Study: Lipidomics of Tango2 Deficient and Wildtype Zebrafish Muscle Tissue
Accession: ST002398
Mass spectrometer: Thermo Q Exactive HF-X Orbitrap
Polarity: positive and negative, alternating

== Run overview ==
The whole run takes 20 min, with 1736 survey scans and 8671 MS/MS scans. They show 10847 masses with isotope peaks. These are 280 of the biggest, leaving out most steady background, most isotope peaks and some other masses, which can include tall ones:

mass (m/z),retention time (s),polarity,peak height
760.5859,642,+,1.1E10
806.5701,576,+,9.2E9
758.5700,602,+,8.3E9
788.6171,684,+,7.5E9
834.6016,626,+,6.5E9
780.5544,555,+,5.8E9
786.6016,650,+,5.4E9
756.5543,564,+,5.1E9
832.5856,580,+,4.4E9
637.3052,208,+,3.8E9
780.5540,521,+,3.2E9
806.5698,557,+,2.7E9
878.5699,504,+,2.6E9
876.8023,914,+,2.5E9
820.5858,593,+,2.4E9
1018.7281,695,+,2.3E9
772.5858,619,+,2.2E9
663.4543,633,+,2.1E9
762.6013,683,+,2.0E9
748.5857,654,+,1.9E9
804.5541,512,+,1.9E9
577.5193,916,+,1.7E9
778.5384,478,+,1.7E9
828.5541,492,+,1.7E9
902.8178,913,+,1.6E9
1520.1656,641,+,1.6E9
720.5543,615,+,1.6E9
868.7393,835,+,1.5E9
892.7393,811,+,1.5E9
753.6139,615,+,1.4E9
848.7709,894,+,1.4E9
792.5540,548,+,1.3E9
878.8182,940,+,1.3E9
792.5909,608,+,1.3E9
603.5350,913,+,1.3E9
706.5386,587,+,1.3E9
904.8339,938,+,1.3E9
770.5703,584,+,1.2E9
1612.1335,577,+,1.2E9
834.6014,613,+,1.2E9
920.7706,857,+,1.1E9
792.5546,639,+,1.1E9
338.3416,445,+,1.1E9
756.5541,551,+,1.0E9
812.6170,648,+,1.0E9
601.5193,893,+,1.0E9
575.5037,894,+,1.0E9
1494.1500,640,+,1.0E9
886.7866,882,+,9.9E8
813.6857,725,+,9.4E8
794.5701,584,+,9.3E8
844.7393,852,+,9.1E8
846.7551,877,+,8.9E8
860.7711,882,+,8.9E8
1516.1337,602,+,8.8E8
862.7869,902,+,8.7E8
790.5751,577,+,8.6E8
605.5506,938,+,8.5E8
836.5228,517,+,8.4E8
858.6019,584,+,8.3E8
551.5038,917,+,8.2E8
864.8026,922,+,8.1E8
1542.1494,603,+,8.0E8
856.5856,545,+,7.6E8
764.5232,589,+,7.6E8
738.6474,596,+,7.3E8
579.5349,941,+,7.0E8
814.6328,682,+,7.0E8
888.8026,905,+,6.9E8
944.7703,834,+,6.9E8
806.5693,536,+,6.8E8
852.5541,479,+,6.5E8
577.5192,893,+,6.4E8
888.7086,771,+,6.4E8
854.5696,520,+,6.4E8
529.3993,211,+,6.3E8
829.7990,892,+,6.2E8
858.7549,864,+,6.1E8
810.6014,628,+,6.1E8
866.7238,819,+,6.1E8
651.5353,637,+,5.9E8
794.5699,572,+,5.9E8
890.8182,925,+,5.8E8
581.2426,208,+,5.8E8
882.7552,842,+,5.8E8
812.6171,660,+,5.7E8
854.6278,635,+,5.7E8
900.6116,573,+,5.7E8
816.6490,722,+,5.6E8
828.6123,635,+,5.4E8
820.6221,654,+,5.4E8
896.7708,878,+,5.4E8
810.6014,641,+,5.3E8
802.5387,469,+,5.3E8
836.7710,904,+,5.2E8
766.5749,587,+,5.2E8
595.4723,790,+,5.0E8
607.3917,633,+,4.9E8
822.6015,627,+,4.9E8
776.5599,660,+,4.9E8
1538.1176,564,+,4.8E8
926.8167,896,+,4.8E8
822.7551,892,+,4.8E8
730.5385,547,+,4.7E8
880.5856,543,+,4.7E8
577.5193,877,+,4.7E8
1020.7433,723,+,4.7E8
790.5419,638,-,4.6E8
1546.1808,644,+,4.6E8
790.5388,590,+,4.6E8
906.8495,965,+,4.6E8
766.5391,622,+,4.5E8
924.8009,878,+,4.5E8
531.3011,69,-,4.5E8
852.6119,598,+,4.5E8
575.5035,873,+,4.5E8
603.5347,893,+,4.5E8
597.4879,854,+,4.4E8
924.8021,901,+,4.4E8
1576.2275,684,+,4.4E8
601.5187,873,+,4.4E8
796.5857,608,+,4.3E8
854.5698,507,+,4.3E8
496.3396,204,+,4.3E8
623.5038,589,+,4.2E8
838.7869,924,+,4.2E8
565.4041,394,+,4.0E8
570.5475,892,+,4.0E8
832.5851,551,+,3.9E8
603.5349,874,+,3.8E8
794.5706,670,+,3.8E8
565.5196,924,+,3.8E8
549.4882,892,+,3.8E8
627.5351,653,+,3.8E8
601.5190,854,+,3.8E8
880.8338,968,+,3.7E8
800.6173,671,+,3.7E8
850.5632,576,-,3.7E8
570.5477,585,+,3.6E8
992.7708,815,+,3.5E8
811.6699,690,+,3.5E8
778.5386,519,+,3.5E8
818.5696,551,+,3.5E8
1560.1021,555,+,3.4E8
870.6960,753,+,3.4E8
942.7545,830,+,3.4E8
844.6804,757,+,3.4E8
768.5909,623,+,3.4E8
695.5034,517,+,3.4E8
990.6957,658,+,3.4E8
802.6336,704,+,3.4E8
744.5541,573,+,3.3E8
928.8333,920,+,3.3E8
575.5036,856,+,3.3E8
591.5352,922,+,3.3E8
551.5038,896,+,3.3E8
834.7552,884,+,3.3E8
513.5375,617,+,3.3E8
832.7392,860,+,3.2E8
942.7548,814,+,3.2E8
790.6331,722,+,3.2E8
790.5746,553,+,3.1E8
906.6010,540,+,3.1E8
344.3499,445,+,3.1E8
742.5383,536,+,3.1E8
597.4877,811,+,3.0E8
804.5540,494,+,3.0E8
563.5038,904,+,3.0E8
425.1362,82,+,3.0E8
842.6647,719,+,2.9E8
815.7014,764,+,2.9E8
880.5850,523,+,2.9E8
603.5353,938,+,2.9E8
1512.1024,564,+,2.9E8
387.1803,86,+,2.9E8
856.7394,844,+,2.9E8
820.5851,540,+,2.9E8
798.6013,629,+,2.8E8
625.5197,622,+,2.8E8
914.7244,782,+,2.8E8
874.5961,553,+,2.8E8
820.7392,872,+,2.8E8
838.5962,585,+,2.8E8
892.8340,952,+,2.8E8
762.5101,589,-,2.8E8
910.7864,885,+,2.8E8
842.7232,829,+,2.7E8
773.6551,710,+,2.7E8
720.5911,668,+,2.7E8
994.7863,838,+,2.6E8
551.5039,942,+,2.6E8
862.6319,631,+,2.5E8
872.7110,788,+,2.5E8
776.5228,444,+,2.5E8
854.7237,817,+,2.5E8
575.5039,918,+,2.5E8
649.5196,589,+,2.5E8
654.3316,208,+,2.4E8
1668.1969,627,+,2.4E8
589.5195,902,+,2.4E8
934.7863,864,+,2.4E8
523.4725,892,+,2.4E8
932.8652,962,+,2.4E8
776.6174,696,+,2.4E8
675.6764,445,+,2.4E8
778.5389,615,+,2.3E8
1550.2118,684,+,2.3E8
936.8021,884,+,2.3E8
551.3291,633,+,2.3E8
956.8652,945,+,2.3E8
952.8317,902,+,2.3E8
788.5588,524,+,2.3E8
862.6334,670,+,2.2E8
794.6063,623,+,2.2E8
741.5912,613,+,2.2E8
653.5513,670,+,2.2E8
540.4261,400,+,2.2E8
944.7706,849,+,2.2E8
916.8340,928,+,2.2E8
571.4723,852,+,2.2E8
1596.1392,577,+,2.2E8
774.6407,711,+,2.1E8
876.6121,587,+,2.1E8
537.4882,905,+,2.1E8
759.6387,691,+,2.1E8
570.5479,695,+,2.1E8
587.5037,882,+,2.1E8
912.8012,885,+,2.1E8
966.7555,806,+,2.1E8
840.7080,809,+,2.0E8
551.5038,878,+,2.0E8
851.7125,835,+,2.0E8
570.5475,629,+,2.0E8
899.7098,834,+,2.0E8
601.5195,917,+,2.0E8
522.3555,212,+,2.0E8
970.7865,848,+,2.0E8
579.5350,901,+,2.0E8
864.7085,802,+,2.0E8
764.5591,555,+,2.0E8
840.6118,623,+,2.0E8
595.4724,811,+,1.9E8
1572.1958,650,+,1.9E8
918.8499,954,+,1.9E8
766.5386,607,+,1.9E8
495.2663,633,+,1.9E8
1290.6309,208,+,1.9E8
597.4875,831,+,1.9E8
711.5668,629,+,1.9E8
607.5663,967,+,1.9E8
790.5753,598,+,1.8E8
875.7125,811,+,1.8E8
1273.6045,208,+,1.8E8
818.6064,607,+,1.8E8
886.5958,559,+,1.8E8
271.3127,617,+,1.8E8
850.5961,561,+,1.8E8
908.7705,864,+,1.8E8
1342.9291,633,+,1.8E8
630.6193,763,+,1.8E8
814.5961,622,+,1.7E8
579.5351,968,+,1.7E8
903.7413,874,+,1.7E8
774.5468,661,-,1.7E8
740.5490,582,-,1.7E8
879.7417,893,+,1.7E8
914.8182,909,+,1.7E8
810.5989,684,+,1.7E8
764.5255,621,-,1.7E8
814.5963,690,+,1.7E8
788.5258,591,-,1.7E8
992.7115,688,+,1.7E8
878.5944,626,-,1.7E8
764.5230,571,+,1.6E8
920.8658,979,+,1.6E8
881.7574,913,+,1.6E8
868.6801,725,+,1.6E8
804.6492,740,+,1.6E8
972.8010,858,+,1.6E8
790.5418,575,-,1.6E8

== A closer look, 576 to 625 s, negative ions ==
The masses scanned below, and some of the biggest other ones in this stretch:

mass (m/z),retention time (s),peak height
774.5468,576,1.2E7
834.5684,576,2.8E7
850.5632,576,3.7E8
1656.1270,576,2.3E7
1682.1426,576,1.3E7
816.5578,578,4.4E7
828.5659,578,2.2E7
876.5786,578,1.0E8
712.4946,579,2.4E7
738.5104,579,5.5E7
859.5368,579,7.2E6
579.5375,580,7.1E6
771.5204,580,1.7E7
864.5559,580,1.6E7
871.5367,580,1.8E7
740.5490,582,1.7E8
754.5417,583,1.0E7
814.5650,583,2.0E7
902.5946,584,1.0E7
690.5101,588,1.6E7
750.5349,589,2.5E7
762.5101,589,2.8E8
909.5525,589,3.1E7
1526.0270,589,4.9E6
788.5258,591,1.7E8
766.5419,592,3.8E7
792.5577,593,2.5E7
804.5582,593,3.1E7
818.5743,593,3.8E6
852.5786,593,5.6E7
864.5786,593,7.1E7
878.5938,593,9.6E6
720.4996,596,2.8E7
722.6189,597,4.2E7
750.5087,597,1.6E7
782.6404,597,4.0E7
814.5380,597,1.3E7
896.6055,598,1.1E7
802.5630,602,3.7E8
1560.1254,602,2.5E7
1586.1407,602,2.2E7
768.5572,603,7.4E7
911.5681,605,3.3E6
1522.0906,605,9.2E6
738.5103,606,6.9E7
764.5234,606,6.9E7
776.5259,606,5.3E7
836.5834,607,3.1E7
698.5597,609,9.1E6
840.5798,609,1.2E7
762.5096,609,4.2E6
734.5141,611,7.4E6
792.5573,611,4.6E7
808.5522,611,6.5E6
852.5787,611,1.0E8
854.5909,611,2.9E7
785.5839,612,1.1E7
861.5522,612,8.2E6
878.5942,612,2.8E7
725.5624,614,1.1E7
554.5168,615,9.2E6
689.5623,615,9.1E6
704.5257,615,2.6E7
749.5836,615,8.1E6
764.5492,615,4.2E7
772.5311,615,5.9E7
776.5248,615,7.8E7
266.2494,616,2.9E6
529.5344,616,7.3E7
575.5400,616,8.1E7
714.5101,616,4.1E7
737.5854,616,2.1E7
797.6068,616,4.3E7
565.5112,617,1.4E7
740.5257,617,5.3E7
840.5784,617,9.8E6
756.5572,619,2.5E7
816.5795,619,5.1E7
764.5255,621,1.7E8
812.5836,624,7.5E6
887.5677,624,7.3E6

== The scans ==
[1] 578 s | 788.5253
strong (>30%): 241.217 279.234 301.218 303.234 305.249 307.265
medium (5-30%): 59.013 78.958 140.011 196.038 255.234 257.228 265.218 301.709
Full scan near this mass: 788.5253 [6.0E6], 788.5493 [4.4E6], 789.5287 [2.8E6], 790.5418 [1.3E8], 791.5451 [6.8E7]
Fragments: 303.234 C20H31O2-, 279.234 C18H31O2-, 241.217 C15H29O2-. Level 3: PE 40:7 | C45H76NO8P | [M-H]-. Sum composition; the individual chains are not resolved.

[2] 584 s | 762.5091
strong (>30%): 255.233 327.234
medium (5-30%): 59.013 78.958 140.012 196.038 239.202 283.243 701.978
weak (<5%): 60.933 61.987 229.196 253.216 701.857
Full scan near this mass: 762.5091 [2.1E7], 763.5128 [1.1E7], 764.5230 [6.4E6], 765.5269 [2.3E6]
phosphatidylethanolamine; PE 16:0_22:6; C43H74NO8P; [M-H]-.

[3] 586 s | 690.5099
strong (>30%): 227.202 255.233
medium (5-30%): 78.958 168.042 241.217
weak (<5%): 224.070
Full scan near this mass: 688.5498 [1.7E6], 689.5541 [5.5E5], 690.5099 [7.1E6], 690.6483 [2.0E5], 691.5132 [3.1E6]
Tentatively the lipid PE 32:0 (C37H74NO8P, [M-H]-).

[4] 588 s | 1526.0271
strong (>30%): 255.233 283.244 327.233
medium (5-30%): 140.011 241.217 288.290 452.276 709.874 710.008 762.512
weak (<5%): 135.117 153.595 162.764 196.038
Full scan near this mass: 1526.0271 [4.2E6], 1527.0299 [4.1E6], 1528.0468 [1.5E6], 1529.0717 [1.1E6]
Elutes with scan 2, and together they fit one molecule, C43H74NO8P, as [M-H]- there and [2M-H]- here. Probably PE 38:6, C43H74NO8P, as [2M-H]-. This ion alone may not settle the call.

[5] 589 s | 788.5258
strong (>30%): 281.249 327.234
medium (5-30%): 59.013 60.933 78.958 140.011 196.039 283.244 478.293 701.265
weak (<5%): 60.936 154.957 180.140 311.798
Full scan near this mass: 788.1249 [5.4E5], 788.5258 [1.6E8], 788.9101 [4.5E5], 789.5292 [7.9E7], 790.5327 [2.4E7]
C43H76NNaO8P-; most likely C43H78NO8P as [M+Na-2H]-. No structure assigned. This ion alone may not settle the call.

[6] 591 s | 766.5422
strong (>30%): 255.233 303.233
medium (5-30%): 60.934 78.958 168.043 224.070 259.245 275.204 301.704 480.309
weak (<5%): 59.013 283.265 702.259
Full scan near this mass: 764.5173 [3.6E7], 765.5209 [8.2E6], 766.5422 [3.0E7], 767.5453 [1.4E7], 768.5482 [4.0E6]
Comes out with scan 5, and together they fit one molecule, C43H78NO8P, as [M+Na-2H]- there and [M-H]- here. That would make the ion C43H77NO8P-.
Chance of each structure for C43H78NO8P [M-H]-:
CCCCCC=CCC=CCC=CCC=CCCCC(=O)OC(COC(=O)CCCCCCCCCCCCCCC)COP(=O)(O)OCCN(C)C: 0.17
CCC=CCC=CCC=CCC=CCCCCCCC(=O)OCC(COP(=O)(O)OCCN(C)C)OC(=O)CCCCCCCCCCCCCCC: 0.06
none of these: 0.77

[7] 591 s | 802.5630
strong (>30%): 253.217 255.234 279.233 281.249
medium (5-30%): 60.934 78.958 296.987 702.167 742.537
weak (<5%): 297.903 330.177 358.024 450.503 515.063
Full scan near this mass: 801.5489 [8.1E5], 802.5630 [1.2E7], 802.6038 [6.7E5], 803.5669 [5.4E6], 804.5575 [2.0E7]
Fragments are those of a phosphatidylcholine. Mass fits PC 16:1_18:1, C42H80NO8P, as [M+HCOO]-. Chain lengths come from the fragments; sn-positions and double-bond positions are open.

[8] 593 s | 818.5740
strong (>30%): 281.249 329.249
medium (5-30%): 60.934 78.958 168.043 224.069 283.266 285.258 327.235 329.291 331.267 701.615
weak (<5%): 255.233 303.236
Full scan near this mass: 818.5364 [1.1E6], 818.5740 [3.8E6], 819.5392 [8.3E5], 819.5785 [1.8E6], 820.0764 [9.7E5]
Assigned product ions: 329.249 C22H33O2-, 281.249 C18H33O2-, 168.043 C4H11NO4P-. The ion is C47H81NO8P-. Class: Glycerophospholipids.

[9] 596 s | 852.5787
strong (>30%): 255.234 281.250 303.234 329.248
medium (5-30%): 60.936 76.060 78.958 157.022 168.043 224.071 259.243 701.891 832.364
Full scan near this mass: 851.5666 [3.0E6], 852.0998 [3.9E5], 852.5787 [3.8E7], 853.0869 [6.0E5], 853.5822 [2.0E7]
C47H83NO10P-; most likely C46H82NO8P as [M+HCOO]-. No structure assigned. Class: Glycerophospholipids.

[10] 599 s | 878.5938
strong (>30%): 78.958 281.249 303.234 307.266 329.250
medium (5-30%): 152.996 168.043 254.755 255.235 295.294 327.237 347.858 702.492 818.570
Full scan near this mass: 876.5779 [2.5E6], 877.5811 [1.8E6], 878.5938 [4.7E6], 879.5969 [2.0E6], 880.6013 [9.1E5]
Lipid: PC 40:6 (C48H84NO8P, [M+HCOO]-).

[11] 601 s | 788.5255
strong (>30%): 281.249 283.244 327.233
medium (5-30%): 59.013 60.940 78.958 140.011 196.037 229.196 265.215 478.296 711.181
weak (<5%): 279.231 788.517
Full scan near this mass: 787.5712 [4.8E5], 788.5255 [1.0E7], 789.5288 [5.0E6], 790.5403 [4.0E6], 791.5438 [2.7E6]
C45H75NO8P-; most likely C45H76NO8P as [M-H]-. No structure assigned. Class: Glycerophospholipids.

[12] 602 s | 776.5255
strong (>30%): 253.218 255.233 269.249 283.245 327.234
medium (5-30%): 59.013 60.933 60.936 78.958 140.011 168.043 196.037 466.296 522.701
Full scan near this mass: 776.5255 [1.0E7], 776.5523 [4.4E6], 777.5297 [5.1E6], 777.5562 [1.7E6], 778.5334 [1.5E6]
Fragment formulas: 269.249 C17H33O2-, 255.233 C16H31O2-, 253.218 C16H29O2-. The fragments point to phosphatidylethanolamine: PE 17:0_22:6, C44H76NO8P, [M-H]-.

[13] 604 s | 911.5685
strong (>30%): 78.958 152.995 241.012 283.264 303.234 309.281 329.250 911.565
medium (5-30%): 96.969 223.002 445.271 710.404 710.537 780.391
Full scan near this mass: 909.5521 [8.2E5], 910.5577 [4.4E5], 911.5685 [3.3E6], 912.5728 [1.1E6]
Lipid: PI 40:5 (C49H85O13P, [M-H]-).

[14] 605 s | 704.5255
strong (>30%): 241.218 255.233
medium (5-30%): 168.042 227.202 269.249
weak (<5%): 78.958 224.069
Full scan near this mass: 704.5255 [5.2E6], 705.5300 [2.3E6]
C38H75NO8P-; most likely C38H76NO8P as [M-H]-. No structure assigned. Class: Glycerophospholipids.
Chance of each structure for C38H76NO8P [M-H]-:
PE-NMe2(16:0/15:0), CCCCCCCCCCCCCCCC(=O)OCC(COP(=O)(O)OCCN(C)C)OC(=O)CCCCCCCCCCCCCC: 0.13
none of these: 0.87

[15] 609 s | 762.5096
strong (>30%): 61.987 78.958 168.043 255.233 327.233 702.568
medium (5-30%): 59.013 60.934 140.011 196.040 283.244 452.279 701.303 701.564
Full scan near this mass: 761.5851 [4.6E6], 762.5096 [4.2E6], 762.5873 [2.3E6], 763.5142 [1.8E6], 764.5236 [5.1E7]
Assigned ions: 452.279 C21H43NO7P-, 283.244 C21H31-, 255.233 C16H31O2-, 140.011 C2H7NO4P-. Lipid: PE 16:0_22:6 (C43H74NO8P, [M-H]-). Chain lengths come from the fragments; sn-positions and double-bond positions are open.

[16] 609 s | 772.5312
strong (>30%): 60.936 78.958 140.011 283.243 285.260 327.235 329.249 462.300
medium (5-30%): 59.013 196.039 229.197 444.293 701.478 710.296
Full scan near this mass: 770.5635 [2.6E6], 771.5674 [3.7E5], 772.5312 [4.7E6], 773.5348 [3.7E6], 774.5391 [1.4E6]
C45H75NO7P-; most likely C45H76NO7P as [M-H]-. No structure assigned. Class: Glycerophospholipids.

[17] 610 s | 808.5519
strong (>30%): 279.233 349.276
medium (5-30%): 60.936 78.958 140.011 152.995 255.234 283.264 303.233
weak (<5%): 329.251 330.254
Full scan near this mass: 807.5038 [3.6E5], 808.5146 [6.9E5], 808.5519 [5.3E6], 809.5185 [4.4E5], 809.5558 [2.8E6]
Peaks explained: 349.276 C22H37O3-, 279.233 C18H31O2-, 255.234 C16H31O2-. Probably PE 40:5;O, C45H80NO9P, as [M-H]-.

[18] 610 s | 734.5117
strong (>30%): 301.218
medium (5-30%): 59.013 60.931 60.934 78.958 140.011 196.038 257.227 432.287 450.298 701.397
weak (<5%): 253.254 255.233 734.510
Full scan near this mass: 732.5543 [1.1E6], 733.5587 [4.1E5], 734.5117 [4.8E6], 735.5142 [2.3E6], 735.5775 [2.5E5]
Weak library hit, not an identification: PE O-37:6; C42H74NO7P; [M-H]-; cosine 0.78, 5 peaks.

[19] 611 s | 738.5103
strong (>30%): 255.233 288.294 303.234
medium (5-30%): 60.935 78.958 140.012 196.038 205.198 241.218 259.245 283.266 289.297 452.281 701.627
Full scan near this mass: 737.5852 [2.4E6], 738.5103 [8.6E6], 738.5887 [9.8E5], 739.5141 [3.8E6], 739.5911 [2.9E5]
Assigned ions: 303.234 C20H31O2-, 259.245 C19H31-, 255.233 C16H31O2-, 241.218 C15H29O2-, 196.038 C5H11NO5P-, 140.012 C2H7NO4P-. Level 3: PE 16:0_20:4 | C41H74NO8P | [M-H]-. Double-bond positions are not determined.

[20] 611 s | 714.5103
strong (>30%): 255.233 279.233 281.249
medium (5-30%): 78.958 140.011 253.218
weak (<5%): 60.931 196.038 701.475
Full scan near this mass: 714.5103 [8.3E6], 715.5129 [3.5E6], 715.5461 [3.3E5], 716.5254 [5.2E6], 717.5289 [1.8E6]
phosphatidylethanolamine; PE 16:0_18:2; C39H74NO8P; [M-H]-. Chain lengths come from the fragments; sn-positions and double-bond positions are open.

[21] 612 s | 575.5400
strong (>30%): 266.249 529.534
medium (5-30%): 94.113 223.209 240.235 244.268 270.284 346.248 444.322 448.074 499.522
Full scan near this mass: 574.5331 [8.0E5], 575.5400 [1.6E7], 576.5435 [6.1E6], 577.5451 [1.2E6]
Losses from the precursor: CH2O2 to 529.534. Candidate ion formulas, none certain: C33H71N2O5-, score 0.28.

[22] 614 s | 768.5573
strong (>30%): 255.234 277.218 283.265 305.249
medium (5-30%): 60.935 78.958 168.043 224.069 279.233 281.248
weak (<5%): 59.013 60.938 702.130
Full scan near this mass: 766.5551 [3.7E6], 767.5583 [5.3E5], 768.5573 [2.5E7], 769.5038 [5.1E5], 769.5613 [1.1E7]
C43H79NO8P-; most likely C43H80NO8P as [M-H]-. No structure assigned. Class: Glycerophospholipids.
Chance of each structure for C43H80NO8P [M-H]-:
PE-NMe2(16:0/20:3(5Z,8Z,11Z)), CCCCCCCCC=CCC=CCC=CCCCC(=O)OC(COC(=O)CCCCCCCCCCCCCCC)COP(=O)(O)OCCN(C)C: 0.28
PE-NMe2(20:3(8Z,11Z,14Z)/16:0), CCCCCC=CCC=CCC=CCCCCCCC(=O)OCC(COP(=O)(O)OCCN(C)C)OC(=O)CCCCCCCCCCCCCCC: 0.12
PE-NMe2(18:3(6Z,9Z,12Z)/18:0), CCCCCC=CCC=CCC=CCCCCC(=O)OCC(COP(=O)(O)OCCN(C)C)OC(=O)CCCCCCCCCCCCCCCCC: 0.04
none of these: 0.56

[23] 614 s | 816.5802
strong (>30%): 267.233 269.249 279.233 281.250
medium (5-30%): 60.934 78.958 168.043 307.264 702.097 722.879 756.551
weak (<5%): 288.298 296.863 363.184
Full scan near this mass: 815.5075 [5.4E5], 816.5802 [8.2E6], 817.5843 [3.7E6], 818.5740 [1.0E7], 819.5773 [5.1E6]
Best ion formula, uncertain: C44H83NO10P-.

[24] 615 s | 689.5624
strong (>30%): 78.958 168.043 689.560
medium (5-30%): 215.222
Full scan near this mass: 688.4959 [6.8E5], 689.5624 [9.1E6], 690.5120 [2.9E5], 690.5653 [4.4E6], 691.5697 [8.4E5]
Best ion formula, uncertain: C38H78N2O6P-.

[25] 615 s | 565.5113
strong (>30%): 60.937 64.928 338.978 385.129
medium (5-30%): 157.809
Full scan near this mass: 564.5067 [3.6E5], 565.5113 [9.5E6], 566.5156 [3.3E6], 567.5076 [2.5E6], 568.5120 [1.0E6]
Reads as inorganic or metal-containing ion.

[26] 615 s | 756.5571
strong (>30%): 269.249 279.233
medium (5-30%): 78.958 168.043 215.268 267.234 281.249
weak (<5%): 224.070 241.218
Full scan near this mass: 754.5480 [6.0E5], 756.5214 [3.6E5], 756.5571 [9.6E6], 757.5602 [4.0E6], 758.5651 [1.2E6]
C42H79NO8P-; most likely C42H80NO8P as [M-H]-. No structure assigned. Class: Glycerophospholipids.

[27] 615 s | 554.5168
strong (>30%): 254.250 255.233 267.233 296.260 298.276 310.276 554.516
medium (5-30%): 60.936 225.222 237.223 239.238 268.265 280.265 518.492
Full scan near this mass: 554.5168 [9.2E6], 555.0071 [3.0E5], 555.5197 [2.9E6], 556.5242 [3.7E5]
Tentatively the lipid Cer 34:0;O3 (C34H69NO4, [M-H]-).

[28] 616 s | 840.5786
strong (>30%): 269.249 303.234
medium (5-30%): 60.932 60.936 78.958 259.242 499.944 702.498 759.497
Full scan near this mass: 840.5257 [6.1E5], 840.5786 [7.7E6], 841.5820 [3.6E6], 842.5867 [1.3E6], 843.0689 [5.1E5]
The ion is C46H83NO10P-. Class: Glycerophospholipids.

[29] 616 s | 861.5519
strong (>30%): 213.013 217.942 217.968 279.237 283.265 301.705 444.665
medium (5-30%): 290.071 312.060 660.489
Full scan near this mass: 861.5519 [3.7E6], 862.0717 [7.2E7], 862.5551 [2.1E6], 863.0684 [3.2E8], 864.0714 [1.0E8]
Best ion formula, uncertain: C45H82O13P-. Much of the strong signal is not assigned to this ion. The spectrum may be mixed.

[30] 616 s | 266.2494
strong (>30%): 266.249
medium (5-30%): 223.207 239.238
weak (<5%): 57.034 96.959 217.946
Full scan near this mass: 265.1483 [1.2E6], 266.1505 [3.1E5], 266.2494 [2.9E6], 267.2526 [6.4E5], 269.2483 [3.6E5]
Losses from the precursor: HCN to 239.238. Best ion formula, uncertain: C17H32NO-.
Chance of each structure for C17H33NO [M-H]-:
CCCCCCCCCCCCCCCC(O)C#N (in silico): 0.11
N-ethenylpentadecanamide, C=CNC(=O)CCCCCCCCCCCCCC: 0.04
CCCCCCCCCCCCCCC(=O)C=CN (in silico): 0.03
none of these: 0.82

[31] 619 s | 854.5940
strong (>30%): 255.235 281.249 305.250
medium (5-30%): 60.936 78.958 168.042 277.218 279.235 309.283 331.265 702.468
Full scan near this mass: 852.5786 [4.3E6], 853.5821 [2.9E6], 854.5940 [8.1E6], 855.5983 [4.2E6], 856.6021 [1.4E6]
C47H85NO10P-; most likely C45H82NO8P as [M+CH3COO]-. No structure assigned. This ion alone may not settle the call.

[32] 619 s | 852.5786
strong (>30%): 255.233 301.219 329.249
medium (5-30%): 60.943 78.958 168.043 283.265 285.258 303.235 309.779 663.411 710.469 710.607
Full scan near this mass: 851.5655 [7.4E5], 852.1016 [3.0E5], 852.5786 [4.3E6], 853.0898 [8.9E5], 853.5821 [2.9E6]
Fragments: 329.249 C22H33O2-, 303.235 C20H31O2-, 301.219 C20H29O2-, 255.233 C16H31O2-. The ion is C47H83NO10P-. Class: Glycerophospholipids.

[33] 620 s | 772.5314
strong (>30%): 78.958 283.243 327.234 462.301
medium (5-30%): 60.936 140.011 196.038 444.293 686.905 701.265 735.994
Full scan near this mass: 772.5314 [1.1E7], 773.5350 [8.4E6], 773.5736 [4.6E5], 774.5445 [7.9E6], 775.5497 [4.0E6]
Best ion formula, uncertain: C45H75NO7P-. This ion alone may not settle the call.

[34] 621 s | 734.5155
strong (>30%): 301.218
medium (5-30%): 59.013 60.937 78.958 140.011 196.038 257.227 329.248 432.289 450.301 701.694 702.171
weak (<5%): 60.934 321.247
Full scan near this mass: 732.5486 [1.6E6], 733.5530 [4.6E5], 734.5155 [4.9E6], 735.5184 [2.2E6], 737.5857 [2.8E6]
Assigned ions: 450.301 C22H45NO6P-, 301.218 C20H29O2-, 257.227 C19H29-. Best ion formula, uncertain: C42H73NO7P-.

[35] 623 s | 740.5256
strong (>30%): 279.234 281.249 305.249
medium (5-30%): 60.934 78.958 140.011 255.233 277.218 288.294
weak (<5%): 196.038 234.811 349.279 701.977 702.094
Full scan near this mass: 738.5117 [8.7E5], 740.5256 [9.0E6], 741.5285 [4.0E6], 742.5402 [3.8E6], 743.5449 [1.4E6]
Fragment formulas: 305.249 C20H33O2-, 281.249 C18H33O2-, 279.234 C18H31O2-. Level 3: PE 36:3 | C41H76NO8P | [M-H]-. Only the total of carbons and double bonds is known.

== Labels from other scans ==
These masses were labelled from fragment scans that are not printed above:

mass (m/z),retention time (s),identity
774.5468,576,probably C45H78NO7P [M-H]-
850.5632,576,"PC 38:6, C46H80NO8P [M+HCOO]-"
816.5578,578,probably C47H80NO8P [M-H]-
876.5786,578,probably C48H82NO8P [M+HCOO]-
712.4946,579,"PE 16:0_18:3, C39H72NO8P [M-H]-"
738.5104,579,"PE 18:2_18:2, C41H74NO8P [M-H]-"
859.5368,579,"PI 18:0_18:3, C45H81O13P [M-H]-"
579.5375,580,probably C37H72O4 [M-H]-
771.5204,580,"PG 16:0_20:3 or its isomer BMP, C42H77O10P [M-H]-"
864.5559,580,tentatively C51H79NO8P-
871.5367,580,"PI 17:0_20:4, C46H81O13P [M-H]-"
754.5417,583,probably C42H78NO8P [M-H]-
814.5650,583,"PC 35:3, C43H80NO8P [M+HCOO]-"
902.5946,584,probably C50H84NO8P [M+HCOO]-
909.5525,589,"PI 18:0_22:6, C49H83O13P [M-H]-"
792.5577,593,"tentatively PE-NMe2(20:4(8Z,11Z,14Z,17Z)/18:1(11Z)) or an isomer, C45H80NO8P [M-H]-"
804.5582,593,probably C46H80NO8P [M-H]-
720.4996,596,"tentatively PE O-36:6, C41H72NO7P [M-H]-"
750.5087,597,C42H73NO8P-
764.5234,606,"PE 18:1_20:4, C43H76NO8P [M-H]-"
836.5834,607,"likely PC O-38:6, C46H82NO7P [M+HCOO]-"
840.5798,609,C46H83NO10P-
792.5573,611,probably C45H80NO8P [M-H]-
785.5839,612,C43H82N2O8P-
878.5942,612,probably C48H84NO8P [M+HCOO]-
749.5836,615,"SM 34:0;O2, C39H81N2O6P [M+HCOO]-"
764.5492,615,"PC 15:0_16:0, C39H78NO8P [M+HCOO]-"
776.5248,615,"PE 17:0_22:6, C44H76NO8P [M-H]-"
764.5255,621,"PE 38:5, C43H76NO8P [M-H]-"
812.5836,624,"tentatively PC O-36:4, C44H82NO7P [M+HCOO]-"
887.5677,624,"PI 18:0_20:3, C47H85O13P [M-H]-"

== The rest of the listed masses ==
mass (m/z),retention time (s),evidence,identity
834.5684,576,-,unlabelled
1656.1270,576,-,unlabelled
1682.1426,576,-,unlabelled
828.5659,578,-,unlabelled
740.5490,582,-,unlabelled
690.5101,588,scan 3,"tentatively PE 32:0, C37H74NO8P [M-H]-"
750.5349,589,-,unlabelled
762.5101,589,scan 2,"PE 16:0_22:6, C43H74NO8P [M-H]-"
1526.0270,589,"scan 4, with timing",probably [2M-H]- of the molecule that gives 762.5101 (PE 16:0_22:6)
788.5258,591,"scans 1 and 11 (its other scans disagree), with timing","PE 40:7, C45H76NO8P [M-H]-, though it may just be [M+Na-2H]- of the molecule that gives 766.5419 (C43H78NO8P)"
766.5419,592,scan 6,probably C43H78NO8P [M-H]-
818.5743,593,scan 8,C47H81NO8P-
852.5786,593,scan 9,probably C46H82NO8P [M+HCOO]-
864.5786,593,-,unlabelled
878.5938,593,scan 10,"PC 40:6, C48H84NO8P [M+HCOO]-"
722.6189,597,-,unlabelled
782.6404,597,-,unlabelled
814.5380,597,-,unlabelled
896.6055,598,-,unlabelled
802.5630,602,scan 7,"PC 16:1_18:1, C42H80NO8P [M+HCOO]-"
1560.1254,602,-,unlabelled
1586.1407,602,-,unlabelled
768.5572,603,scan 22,probably C43H80NO8P [M-H]-
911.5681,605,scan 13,"PI 40:5, C49H85O13P [M-H]-"
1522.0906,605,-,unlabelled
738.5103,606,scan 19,"PE 16:0_20:4, C41H74NO8P [M-H]-"
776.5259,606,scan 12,"PE 17:0_22:6, C44H76NO8P [M-H]-"
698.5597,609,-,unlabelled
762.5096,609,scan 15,"PE 16:0_22:6, C43H74NO8P [M-H]-"
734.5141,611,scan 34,tentatively C42H73NO7P-
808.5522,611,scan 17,"likely PE 40:5;O, C45H80NO9P [M-H]-"
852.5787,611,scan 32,C47H83NO10P-
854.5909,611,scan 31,probably C45H82NO8P [M+CH3COO]-
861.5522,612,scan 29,tentatively C45H82O13P- (the spectrum may be mixed)
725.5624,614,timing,probably [M+Na-2H]- of the molecule that gives 749.5836 (SM 34:0;O2)
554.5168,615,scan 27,"tentatively Cer 34:0;O3, C34H69NO4 [M-H]-"
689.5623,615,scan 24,tentatively C38H78N2O6P-
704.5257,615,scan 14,probably C38H76NO8P [M-H]-
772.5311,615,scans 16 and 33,probably C45H76NO7P [M-H]-
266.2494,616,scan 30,tentatively C17H32NO-
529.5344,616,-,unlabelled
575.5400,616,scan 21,unlabelled
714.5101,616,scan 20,"PE 16:0_18:2, C39H74NO8P [M-H]-"
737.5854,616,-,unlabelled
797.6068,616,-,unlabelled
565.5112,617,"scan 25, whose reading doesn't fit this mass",unlabelled
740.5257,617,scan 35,"PE 36:3, C41H76NO8P [M-H]-"
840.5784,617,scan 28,C46H83NO10P-
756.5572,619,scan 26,probably C42H80NO8P [M-H]-
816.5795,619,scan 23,tentatively C44H83NO10P-

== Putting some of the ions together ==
- At 589 s, 2 masses probably come from one molecule, PE 16:0_22:6 (C43H74NO8P): 762.5101 [M-H]- and 1526.0270 [2M-H]-.
- At 615 s, 2 masses probably come from one molecule, SM 34:0;O2 (C39H81N2O6P): 749.5836 [M+HCOO]- and 725.5624 [M+Na-2H]-.